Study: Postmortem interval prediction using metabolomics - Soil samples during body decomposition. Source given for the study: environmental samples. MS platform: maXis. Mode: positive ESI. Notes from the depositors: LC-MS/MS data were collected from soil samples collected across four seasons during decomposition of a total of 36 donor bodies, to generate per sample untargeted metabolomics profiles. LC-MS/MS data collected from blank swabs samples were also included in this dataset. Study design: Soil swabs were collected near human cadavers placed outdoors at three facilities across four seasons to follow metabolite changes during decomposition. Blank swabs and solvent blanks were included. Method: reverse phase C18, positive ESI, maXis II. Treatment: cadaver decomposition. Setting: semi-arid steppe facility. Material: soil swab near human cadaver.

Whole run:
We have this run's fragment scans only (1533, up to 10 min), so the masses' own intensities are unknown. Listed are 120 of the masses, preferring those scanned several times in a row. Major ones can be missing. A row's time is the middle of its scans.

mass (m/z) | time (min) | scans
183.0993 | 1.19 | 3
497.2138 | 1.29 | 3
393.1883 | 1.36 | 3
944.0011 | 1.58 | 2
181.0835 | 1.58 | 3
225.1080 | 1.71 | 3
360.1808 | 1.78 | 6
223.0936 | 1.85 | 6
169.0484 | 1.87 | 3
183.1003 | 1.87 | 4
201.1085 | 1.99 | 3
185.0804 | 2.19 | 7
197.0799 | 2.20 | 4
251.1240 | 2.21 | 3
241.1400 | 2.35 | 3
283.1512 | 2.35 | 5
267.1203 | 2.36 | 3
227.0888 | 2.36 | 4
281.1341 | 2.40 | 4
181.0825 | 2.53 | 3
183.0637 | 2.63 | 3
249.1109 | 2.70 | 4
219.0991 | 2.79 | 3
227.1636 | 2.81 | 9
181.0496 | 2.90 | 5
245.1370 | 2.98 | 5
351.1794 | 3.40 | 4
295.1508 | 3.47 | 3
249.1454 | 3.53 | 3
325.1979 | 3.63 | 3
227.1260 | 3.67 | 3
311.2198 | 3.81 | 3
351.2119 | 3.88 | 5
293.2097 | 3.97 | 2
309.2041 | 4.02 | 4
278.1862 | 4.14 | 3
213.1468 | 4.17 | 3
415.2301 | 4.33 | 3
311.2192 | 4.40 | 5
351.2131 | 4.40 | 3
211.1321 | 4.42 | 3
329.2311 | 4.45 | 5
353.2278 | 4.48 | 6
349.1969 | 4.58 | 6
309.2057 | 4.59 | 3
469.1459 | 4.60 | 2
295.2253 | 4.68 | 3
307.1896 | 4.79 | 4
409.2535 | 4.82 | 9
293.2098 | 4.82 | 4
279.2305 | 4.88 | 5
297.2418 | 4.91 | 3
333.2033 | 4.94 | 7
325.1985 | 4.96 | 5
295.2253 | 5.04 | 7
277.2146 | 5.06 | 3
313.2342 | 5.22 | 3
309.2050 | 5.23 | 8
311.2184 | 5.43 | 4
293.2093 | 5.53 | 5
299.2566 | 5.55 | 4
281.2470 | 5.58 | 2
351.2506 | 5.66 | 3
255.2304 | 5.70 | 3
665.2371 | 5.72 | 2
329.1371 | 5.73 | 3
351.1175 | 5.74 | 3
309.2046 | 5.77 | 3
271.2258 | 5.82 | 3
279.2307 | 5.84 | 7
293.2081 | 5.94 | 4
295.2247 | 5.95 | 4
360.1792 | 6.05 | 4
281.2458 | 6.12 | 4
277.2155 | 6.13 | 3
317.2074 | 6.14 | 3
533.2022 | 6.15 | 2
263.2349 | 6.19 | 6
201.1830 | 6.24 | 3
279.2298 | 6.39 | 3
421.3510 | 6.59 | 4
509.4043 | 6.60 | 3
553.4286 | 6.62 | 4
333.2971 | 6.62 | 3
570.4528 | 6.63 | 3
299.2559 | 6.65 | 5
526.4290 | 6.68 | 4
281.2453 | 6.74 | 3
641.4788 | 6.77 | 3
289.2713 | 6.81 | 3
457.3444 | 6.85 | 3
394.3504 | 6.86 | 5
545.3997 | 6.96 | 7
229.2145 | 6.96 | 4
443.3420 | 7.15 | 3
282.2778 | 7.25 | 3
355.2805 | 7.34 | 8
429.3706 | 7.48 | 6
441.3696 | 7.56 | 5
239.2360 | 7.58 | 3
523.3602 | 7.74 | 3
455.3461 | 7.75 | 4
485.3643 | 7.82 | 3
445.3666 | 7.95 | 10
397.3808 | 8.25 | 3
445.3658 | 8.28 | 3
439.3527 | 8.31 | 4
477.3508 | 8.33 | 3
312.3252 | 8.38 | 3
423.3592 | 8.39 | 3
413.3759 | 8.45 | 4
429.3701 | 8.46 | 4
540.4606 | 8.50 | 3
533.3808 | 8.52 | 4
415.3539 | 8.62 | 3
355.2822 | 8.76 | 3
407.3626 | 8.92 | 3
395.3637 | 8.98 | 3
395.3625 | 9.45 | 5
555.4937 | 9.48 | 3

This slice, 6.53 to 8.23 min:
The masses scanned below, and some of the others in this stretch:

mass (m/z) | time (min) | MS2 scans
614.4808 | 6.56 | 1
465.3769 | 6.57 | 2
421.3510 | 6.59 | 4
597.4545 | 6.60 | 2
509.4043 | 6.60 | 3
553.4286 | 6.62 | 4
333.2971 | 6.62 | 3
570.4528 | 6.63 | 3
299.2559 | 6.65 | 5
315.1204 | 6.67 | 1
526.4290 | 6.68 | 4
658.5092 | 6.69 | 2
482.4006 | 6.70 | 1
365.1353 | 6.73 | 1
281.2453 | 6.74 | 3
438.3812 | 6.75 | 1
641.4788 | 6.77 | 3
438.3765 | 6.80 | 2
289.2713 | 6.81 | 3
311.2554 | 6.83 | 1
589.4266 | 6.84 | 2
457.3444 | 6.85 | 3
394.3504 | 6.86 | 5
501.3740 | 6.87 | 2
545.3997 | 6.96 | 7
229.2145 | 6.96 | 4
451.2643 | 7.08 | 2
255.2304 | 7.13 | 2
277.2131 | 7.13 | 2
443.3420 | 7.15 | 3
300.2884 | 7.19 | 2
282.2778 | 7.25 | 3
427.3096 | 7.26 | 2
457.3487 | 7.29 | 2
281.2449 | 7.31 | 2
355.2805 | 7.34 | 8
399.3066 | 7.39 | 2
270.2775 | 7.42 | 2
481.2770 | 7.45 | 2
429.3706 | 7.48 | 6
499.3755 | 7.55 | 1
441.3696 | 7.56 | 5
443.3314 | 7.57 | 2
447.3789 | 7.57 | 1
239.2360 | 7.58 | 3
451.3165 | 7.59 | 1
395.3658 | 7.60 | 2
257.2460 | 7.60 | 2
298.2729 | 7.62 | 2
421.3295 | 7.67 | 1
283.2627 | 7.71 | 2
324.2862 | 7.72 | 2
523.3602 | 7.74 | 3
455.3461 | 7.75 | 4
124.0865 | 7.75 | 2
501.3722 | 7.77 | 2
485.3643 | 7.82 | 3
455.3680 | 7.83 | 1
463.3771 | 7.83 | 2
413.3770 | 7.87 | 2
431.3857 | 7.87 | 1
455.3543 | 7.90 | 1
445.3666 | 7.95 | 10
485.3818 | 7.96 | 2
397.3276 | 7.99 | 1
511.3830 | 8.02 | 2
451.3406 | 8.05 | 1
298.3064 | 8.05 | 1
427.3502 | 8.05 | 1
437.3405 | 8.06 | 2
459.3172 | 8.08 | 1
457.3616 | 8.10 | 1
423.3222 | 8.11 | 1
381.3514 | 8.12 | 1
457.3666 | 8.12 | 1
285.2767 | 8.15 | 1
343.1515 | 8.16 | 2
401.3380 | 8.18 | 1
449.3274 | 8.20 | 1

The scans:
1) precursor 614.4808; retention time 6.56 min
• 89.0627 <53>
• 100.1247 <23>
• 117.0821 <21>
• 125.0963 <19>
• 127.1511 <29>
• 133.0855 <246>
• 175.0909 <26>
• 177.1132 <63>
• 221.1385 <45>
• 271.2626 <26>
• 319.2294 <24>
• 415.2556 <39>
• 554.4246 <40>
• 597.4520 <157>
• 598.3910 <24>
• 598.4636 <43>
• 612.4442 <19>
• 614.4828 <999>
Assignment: Best ion formula, uncertain: C31H68NO10+. Estimated probability 0.57.
Possible structures for C31H64O10 [M+NH4]+ (probability): 0.27 CCCCCCCCCCCCCOCCOCCOCCOCCOCCOCCOCCOCCOCCO; 0.73 none of these
Peak assignments: 125.0963 C8H13O+; 133.0855 C6H13O3+; 177.1132 C8H17O4+; 221.1385 C10H21O5+; 271.2626 C17H35O2+; 415.2556 C18H39O10+; 554.4246 C28H60NO9+; 597.4520 C31H65O10+; 614.4828 precursor

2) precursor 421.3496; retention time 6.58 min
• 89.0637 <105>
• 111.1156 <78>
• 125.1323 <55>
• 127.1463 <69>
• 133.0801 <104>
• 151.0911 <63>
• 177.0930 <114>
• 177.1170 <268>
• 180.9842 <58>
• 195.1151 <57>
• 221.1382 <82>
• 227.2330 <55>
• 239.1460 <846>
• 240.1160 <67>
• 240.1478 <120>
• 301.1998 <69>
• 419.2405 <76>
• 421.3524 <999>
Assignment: Ion C23H49O6+, likely [M+H]+ of C23H48O6; structure open. This scan alone may not settle the call. Estimated probability 0.87.
Peak assignments: 111.1156 C8H15+; 125.1323 C9H17+; 127.1463 C9H19+; 239.1460 C10H23O6+; 421.3524 precursor

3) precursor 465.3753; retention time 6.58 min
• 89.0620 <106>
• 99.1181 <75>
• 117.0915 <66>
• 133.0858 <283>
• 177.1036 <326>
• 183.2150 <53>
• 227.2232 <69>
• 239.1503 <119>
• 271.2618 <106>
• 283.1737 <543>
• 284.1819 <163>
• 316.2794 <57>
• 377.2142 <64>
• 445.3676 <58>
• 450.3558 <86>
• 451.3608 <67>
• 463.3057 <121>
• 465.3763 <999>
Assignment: Best ion formula, uncertain: C25H53O7+. Estimated probability 0.56.
Possible structures for C25H52O7 [M+H]+ (probability): 0.20 CCCCCCCCCCCCCOCCOCCOCCOCCOCCOCCO; 0.06 CCCCCCCCC(CCCC)OCCOCCOCCOCCOCCOCCO; 0.06 CCCCCCC(CCCCC)COCCOCCOCCOCCOCCOCCO; 0.06 CCCCCCCC(CCCCC)OCCOCCOCCOCCOCCOCCO; 0.04 CCCCCCCOCCOCCOCCOCCOCCOCCOCCCCCC; 0.58 none of these
Peak assignments: 99.1181 C7H15+; 117.0915 C6H13O2+; 239.1503 C10H23O6+; 271.2618 C17H35O2+; 283.1737 C12H27O7+; 451.3608 C24H51O7+; 465.3763 precursor

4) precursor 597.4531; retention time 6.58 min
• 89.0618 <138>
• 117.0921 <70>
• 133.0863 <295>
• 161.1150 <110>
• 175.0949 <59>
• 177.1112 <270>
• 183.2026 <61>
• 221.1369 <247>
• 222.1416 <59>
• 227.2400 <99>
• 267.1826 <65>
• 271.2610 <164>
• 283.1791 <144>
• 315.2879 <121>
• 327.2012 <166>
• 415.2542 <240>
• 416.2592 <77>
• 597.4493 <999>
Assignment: Best ion formula, uncertain: C31H65O10+. Estimated probability 0.57. Likely class: Organooxygen compounds.
Possible structures for C31H64O10 [M+H]+ (probability): 0.19 CCCCCCCCCCCCCOCCOCCOCCOCCOCCOCCOCCOCCOCCO; 0.11 CCCCCCCC(CCCCC)OCCOCCOCCOCCOCCOCCOCCOCCOCCO; 0.70 none of these
Peak assignments: 117.0921 C6H13O2+; 133.0863 C6H13O3+; 175.0949 C8H15O4+; 177.1112 C8H17O4+; 221.1369 C10H21O5+; 267.1826 C12H27O6+; 271.2610 C17H35O2+; 315.2879 C19H39O3+; 327.2012 C14H31O8+; 415.2542 C18H39O10+

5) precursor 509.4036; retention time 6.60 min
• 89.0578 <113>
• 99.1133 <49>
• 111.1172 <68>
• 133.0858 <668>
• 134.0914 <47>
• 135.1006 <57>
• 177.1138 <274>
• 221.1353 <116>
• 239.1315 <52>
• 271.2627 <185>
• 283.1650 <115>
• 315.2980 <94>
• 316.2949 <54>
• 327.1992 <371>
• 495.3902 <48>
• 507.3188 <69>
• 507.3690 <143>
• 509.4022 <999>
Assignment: Best ion formula, uncertain: C27H57O8+. Estimated probability 0.57.
Peak assignments: 111.1172 C8H15+; 135.1006 C6H15O3+; 271.2627 C17H35O2+; 327.1992 C14H31O8+; 495.3902 C26H55O8+; 509.4022 precursor

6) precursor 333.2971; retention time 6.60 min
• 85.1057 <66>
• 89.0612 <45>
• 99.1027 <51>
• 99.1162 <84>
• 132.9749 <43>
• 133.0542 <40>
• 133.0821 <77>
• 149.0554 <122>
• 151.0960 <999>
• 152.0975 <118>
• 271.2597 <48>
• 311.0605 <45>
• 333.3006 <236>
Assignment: Best ion formula, uncertain: C19H41O4+. Estimated probability 0.60.
Possible structures for C19H40O4 [M+H]+ (probability): 0.45 2-[2-(2-tridecoxyethoxy)ethoxy]ethanol, CCCCCCCCCCCCCOCCOCCOCCO; 0.55 none of these
Peak assignments: 99.1162 C7H15+; 151.0960 C6H15O4+; 333.3006 precursor

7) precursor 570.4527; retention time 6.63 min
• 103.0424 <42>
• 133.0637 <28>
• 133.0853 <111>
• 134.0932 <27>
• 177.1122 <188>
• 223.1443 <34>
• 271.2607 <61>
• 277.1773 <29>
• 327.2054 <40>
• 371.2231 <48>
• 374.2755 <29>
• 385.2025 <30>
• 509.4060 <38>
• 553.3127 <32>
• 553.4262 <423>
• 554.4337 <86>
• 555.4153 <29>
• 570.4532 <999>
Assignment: Mass differences fit NH3 to 553.4262.

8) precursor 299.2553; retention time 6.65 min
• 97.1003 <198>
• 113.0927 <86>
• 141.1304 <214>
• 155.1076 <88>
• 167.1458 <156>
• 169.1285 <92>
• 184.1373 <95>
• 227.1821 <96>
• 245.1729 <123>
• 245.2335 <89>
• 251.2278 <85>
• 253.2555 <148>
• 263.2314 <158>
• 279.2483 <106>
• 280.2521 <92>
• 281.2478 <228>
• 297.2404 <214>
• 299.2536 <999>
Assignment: Mass differences fit H2O to 281.2478, HF to 279.2483. Fragments with one fitting formula: 97.1003 C7H13+.

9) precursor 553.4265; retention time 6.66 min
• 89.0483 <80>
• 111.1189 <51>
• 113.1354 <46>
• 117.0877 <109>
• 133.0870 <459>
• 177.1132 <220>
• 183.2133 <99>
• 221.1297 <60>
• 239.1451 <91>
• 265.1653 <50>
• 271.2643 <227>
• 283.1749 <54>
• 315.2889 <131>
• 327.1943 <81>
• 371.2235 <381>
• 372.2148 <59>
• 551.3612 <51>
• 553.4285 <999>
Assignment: Best ion formula, uncertain: C29H61O9+. This scan alone may not settle the call. Estimated probability 0.71.
Peak assignments: 133.0870 C6H13O3+; 177.1132 C8H17O4+; 239.1451 C17H19O+; 265.1653 C12H25O6+; 271.2643 C17H35O2+; 283.1749 C12H27O7+; 315.2889 C19H39O3+; 371.2235 C16H35O9+; 553.4285 precursor

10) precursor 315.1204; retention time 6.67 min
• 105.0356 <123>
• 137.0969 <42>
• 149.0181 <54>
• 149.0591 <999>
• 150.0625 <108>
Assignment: Likely Diethylene glycol dibenzoate, O=C(OCCOCCOC(=O)c1ccccc1)c1ccccc1 (C18H18O5, [M+H]+). This scan alone may not settle the call. Estimated probability 0.84.
Possible structures for C18H18O5 [M+H]+ (probability): 0.84 Diethylene glycol dibenzoate, O=C(OCCOCCOC(=O)c1ccccc1)c1ccccc1; 0.16 none of these
Peak assignments: 137.0969 C9H13O+; 149.0591 C9H9O2+

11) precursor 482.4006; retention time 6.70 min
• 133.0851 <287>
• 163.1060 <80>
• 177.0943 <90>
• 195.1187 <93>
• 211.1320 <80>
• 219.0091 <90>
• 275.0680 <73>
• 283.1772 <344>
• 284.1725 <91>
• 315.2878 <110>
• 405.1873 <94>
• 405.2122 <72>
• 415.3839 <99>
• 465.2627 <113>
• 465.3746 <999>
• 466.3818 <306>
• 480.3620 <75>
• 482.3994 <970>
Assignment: Ion C25H56NO7+, likely [M+NH4]+ of C25H52O7; structure open. Estimated probability 0.84. Likely class: Organooxygen compounds. This scan alone may not settle the call.
Possible structures for C25H52O7 [M+NH4]+ (probability): 0.27 CCCCCCCCCCCCCOCCOCCOCCOCCOCCOCCO; 0.12 CC(C)CCCCCCCCCCOCCOCCOCCOCCOCCOCCO; 0.61 none of these
Peak assignments: 211.1320 C12H19O3+; 283.1772 C12H27O7+; 284.1725 C11H26NO7+; 465.3746 C25H53O7+; 482.3994 precursor

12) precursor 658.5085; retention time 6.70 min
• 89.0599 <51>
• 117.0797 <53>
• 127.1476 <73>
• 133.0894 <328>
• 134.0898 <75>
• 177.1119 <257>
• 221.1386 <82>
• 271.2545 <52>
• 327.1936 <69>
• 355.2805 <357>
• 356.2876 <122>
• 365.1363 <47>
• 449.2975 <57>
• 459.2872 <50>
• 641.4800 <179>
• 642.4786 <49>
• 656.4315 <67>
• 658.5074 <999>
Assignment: Best ion formula, uncertain: C33H72NO11+. Estimated probability 0.74.
Peak assignments: 89.0599 C4H9O2+; 127.1476 C9H19+; 177.1119 C8H17O4+; 221.1386 C10H21O5+; 327.1936 C21H27O3+; 355.2805 C21H39O4+; 641.4800 C33H69O11+; 642.4786 C32H68NO11+; 658.5074 precursor

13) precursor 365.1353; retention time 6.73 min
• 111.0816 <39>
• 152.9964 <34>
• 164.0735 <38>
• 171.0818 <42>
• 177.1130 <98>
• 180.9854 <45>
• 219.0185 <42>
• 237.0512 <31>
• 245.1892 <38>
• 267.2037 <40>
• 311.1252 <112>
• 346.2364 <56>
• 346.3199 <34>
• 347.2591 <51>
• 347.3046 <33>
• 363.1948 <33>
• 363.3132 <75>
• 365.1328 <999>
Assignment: Ion formula C20H22NaO5+; adduct and structure open. Another ion of the same compound would help confirm this.

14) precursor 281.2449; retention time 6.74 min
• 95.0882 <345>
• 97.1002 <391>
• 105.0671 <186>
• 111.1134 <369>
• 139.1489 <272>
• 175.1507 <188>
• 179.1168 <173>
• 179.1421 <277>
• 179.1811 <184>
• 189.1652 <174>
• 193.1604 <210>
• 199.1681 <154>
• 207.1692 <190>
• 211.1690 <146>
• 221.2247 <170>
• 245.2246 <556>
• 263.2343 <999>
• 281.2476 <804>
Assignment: A weak lead: FA 18:2, C18H32O2, [M+H]+. Estimated probability 0.57.
Peak assignments: 97.1002 C7H13+; 139.1489 C10H19+; 179.1421 C12H19O+; 179.1811 C13H23+; 193.1604 C13H21O+; 199.1681 C12H23O2+; 211.1690 C13H23O2+; 221.2247 C16H29+; 245.2246 C18H29+; 263.2343 C18H31O+; 281.2476 precursor

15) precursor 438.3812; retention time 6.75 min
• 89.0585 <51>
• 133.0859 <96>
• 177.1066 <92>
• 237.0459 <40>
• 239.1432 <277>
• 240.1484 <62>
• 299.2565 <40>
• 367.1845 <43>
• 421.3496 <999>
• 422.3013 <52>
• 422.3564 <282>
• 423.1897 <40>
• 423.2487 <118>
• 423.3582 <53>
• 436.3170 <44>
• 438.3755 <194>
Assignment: Ion C23H52NO6+, likely [M+NH4]+ of C23H48O6; structure open. This scan alone may not settle the call. Estimated probability 0.72.
Possible structures for C23H48O6 [M+NH4]+ (probability): 0.10 2-[2-[2-[2-(2-tridecoxyethoxy)ethoxy]ethoxy]ethoxy]ethanol, CCCCCCCCCCCCCOCCOCCOCCOCCOCCO; 0.03 CC(C)CCCCCCCCCCOCCOCCOCCOCCOCCO; 0.87 none of these
Peak assignments: 421.3496 C23H49O6+; 438.3755 precursor

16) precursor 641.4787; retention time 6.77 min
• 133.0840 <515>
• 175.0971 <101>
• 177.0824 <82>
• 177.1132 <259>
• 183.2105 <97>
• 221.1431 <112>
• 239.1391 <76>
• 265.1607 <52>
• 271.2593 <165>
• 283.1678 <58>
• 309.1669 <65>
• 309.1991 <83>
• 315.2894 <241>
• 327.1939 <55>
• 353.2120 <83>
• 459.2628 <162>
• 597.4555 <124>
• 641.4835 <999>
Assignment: Ion C33H69O11+, likely [M+H]+ of C33H68O11; structure open. Estimated probability 0.78. Likely class: Organooxygen compounds. This scan alone may not settle the call.
Possible structures for C33H68O11 [M+H]+ (probability): 0.16 C13-Alcohol-10-ethoxylate, CCCCCCCCCCCCCOCCOCCOCCOCCOCCOCCOCCOCCOCCOCCO; 0.05 CC(C)CCCCCCCCCCOCCOCCOCCOCCOCCOCCOCCOCCOCCOCCO; 0.79 none of these
Peak assignments: 133.0840 C6H13O3+; 175.0971 C8H15O4+; 177.1132 C8H17O4+; 183.2105 C13H27+; 265.1607 C19H21O+; 283.1678 C19H23O2+; 315.2894 C19H39O3+; 327.1939 C21H27O3+; 597.4555 C31H65O10+; 641.4835 precursor

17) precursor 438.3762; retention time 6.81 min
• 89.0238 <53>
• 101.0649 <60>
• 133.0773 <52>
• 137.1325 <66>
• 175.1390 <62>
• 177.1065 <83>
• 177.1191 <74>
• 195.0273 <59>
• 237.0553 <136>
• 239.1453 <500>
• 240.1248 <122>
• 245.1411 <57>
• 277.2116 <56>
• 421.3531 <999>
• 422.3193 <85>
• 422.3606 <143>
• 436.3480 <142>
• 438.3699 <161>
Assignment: Best ion formula, uncertain: C23H52NO6+. This scan alone may not settle the call.

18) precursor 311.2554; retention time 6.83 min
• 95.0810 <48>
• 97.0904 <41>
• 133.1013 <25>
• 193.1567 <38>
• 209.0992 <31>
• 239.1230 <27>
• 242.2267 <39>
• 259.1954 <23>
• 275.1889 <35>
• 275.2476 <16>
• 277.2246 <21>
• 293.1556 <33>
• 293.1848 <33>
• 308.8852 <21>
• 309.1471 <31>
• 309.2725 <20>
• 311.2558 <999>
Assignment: Ion formula C17H36NaO3+; adduct and structure open. Another ion of the same compound would help confirm this.

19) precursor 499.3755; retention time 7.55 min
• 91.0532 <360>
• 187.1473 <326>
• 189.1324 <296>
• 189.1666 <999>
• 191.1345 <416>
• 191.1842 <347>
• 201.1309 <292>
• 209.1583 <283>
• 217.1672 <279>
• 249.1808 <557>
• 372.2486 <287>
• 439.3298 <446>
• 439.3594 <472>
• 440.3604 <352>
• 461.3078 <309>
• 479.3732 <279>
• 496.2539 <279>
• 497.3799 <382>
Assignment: Mass differences fit HF to 479.3732, C2H4O2 to 439.3594.

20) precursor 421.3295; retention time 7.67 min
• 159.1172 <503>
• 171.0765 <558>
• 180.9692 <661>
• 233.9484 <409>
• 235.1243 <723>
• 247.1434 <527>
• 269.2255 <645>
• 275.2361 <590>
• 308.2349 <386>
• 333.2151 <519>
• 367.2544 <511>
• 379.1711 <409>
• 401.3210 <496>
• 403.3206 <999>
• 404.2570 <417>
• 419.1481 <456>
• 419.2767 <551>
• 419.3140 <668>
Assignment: Best ion formula, uncertain: C26H45O4+.

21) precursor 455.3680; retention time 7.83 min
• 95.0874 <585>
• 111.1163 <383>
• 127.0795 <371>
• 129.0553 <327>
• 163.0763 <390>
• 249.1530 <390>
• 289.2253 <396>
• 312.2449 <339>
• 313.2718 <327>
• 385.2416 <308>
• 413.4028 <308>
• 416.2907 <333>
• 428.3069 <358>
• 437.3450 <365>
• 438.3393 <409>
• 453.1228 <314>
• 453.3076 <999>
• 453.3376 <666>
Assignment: Mass differences fit NH3 to 438.3393. Fragments with one fitting formula: 111.1163 C8H15+, 95.0874 C7H11+.

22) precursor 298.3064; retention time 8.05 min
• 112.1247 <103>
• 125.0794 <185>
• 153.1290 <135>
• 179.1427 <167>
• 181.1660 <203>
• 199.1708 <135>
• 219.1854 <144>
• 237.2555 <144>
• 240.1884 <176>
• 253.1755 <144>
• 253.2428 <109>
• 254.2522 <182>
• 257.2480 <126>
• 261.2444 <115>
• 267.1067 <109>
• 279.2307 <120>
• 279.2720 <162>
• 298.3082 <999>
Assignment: Best ion formula, uncertain: C19H40NO+. This scan alone may not settle the call. Some main peaks are unassigned, so the spectrum may be mixed.

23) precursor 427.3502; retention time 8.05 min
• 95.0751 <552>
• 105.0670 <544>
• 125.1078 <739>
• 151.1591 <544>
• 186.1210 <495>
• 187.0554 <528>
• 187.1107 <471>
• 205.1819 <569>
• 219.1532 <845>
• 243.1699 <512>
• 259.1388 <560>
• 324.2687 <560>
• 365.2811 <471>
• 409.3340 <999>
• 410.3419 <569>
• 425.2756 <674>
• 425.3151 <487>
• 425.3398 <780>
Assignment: Best ion formula, uncertain: C29H47O2+. This scan alone may not settle the call. Some main peaks are unassigned, so the spectrum may be mixed.

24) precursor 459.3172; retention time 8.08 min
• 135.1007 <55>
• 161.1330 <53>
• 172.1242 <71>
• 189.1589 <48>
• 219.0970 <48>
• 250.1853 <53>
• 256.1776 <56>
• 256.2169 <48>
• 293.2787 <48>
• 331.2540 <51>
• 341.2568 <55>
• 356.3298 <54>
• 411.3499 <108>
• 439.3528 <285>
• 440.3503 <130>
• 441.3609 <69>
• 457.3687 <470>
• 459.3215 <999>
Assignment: Fragments with one fitting formula: 135.1007 C6H15O3+.

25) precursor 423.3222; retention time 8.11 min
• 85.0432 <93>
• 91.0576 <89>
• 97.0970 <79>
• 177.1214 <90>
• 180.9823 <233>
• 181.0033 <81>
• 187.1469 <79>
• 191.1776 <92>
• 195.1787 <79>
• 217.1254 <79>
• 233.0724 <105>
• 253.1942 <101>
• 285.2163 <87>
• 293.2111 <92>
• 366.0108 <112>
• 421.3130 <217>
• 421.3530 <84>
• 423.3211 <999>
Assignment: Best ion formula, uncertain: C27H44NaO2+. Another ion of the same compound would help confirm this.

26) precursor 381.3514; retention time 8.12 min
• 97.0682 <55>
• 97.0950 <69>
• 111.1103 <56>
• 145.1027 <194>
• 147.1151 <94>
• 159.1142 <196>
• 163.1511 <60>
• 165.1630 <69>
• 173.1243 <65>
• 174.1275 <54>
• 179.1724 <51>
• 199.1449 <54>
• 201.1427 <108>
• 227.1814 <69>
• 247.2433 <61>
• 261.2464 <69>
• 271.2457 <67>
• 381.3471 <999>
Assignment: Best ion formula, uncertain: C28H45+. This scan alone may not settle the call.

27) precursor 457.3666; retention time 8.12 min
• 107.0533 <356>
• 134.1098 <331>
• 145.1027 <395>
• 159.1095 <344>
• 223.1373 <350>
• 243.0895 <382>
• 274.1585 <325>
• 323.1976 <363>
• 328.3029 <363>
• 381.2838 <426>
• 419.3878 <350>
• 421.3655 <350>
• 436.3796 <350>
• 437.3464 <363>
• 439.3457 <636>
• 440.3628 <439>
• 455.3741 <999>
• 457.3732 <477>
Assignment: Best ion formula, uncertain: C30H49O3+. This scan alone may not settle the call. Some main peaks are unassigned, so the spectrum may be mixed.

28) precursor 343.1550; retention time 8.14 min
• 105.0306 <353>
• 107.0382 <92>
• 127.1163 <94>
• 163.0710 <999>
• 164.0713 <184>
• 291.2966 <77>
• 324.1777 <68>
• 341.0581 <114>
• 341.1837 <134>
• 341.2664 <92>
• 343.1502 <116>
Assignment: Best ion formula, uncertain: C20H23O5+. This scan alone may not settle the call. Some main peaks are unassigned, so the spectrum may be mixed.

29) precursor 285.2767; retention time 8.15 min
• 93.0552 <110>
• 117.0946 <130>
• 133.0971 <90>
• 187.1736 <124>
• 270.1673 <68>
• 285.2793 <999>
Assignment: Ion formula C18H37O2+; adduct and structure open. This scan alone may not settle the call.

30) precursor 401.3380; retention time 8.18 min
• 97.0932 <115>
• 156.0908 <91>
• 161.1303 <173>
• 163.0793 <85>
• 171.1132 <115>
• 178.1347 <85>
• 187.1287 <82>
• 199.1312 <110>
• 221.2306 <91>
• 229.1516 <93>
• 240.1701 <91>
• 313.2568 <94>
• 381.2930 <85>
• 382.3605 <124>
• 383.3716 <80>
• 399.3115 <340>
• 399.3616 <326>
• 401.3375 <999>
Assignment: Best ion formula, uncertain: C27H45O2+. This scan alone may not settle the call.

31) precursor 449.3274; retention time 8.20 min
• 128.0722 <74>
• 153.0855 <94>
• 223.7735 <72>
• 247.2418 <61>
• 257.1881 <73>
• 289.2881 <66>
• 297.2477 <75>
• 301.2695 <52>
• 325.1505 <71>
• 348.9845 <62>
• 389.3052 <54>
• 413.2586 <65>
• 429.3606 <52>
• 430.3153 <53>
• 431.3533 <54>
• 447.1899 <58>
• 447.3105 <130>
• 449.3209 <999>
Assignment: Mass differences fit C2H4O2 to 389.3052. Fragments with one fitting formula: 128.0722 C6H10NO2+.

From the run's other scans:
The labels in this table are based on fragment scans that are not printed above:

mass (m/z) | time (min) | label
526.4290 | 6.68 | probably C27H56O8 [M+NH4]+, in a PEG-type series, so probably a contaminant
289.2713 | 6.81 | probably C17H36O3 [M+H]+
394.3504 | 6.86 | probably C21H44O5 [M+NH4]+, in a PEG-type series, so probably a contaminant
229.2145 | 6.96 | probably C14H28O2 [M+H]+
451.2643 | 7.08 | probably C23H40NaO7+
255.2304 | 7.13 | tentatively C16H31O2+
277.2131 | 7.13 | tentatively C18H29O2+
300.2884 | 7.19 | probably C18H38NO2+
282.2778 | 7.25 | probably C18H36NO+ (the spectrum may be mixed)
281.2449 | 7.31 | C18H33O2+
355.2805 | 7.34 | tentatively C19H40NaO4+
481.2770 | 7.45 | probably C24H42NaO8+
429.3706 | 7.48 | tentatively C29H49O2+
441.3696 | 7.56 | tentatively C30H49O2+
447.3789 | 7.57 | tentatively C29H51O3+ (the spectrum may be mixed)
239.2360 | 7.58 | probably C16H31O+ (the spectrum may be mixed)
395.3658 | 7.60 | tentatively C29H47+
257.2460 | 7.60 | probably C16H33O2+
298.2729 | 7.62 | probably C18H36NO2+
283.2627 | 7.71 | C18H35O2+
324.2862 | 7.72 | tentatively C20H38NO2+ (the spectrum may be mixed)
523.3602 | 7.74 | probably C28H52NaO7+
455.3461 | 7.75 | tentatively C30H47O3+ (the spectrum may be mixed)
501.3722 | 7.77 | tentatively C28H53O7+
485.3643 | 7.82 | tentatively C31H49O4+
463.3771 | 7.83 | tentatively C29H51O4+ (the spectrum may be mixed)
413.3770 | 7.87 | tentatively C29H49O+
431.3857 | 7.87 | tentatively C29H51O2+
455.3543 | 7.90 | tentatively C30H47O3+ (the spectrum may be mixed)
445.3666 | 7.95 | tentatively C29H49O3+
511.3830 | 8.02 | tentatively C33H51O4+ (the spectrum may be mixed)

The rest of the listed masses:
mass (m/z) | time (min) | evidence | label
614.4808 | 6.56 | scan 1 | tentatively C31H68NO10+, in a PEG-type series, so probably a contaminant
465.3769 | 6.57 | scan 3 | tentatively C25H53O7+, in a PEG-type series, so probably a contaminant
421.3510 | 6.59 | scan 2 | probably C23H48O6 [M+H]+, in a PEG-type series, so probably a contaminant
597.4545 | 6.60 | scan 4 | tentatively C31H65O10+, in a PEG-type series, so probably a contaminant
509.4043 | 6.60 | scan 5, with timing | probably [M+H]+ of the molecule that gives 526.4290 (C27H56O8), in a PEG-type series, so probably a contaminant
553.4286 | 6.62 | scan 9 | tentatively C29H61O9+, in a PEG-type series, so probably a contaminant
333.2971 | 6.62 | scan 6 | tentatively C19H41O4+
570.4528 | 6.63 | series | probably an ethoxylated polymer, one of a series with steps of C2H4O
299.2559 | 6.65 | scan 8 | unknown
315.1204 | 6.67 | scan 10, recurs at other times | likely Diethylene glycol dibenzoate, C18H18O5 [M+H]+, usually a lab contaminant (perhaps background, or a peak's tail)
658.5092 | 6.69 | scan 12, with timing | probably [M+NH4]+ of the molecule that gives 641.4788 (C33H68O11), in a PEG-type series, so probably a contaminant
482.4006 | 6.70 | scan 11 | probably C25H52O7 [M+NH4]+, in a PEG-type series, so probably a contaminant
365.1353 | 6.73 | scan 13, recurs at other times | probably C20H22NaO5+ (perhaps background, or a peak's tail)
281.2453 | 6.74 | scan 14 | tentatively FA 18:2, C18H32O2 [M+H]+
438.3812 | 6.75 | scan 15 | probably C23H48O6 [M+NH4]+, in a PEG-type series, so probably a contaminant
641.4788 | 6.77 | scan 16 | probably C33H68O11 [M+H]+, in a PEG-type series, so probably a contaminant
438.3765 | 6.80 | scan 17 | tentatively C23H52NO6+, in a PEG-type series, so probably a contaminant
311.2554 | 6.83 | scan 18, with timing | probably [M+Na]+ of the molecule that gives 289.2713 (C17H36O3)
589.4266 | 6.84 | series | probably an ethoxylated polymer, one of a series with steps of C2H4O
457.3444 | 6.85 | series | probably an ethoxylated polymer, one of a series with steps of C2H4O
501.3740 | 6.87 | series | probably an ethoxylated polymer, one of a series with steps of C2H4O
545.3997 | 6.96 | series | probably an ethoxylated polymer, one of a series with steps of C2H4O
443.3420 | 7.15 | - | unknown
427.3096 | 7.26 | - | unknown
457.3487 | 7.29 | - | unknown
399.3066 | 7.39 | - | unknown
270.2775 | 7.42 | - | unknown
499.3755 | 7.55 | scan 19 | unknown
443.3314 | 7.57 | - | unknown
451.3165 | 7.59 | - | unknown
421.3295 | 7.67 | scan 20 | tentatively C26H45O4+
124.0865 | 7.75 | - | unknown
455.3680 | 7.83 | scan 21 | unknown
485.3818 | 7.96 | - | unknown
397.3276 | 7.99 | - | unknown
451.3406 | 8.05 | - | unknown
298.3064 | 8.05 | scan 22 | tentatively C19H40NO+ (the spectrum may be mixed)
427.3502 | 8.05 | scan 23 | tentatively C29H47O2+ (the spectrum may be mixed)
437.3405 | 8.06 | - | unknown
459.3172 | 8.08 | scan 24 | unknown
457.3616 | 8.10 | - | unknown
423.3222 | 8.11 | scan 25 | tentatively C27H44NaO2+
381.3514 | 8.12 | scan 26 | tentatively C28H45+
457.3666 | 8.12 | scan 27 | tentatively C30H49O3+ (the spectrum may be mixed)
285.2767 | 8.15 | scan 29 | probably C18H37O2+
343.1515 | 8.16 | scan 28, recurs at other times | tentatively C20H23O5+ (the spectrum may be mixed) (perhaps background, or a peak's tail)
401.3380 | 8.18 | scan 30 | tentatively C27H45O2+
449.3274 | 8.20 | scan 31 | unknown

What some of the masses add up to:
- At 6.68 min, 2 masses probably come from one molecule, C27H56O8, in a PEG-type series, so probably a contaminant: 526.4290 [M+NH4]+ and 509.4043 [M+H]+.
- At 6.77 min, 2 masses probably come from one molecule, C33H68O11, in a PEG-type series, so probably a contaminant: 641.4788 [M+H]+ and 658.5092 [M+NH4]+.
- At 6.81 min, 2 masses probably come from one molecule, C17H36O3: 289.2713 [M+H]+ and 311.2554 [M+Na]+.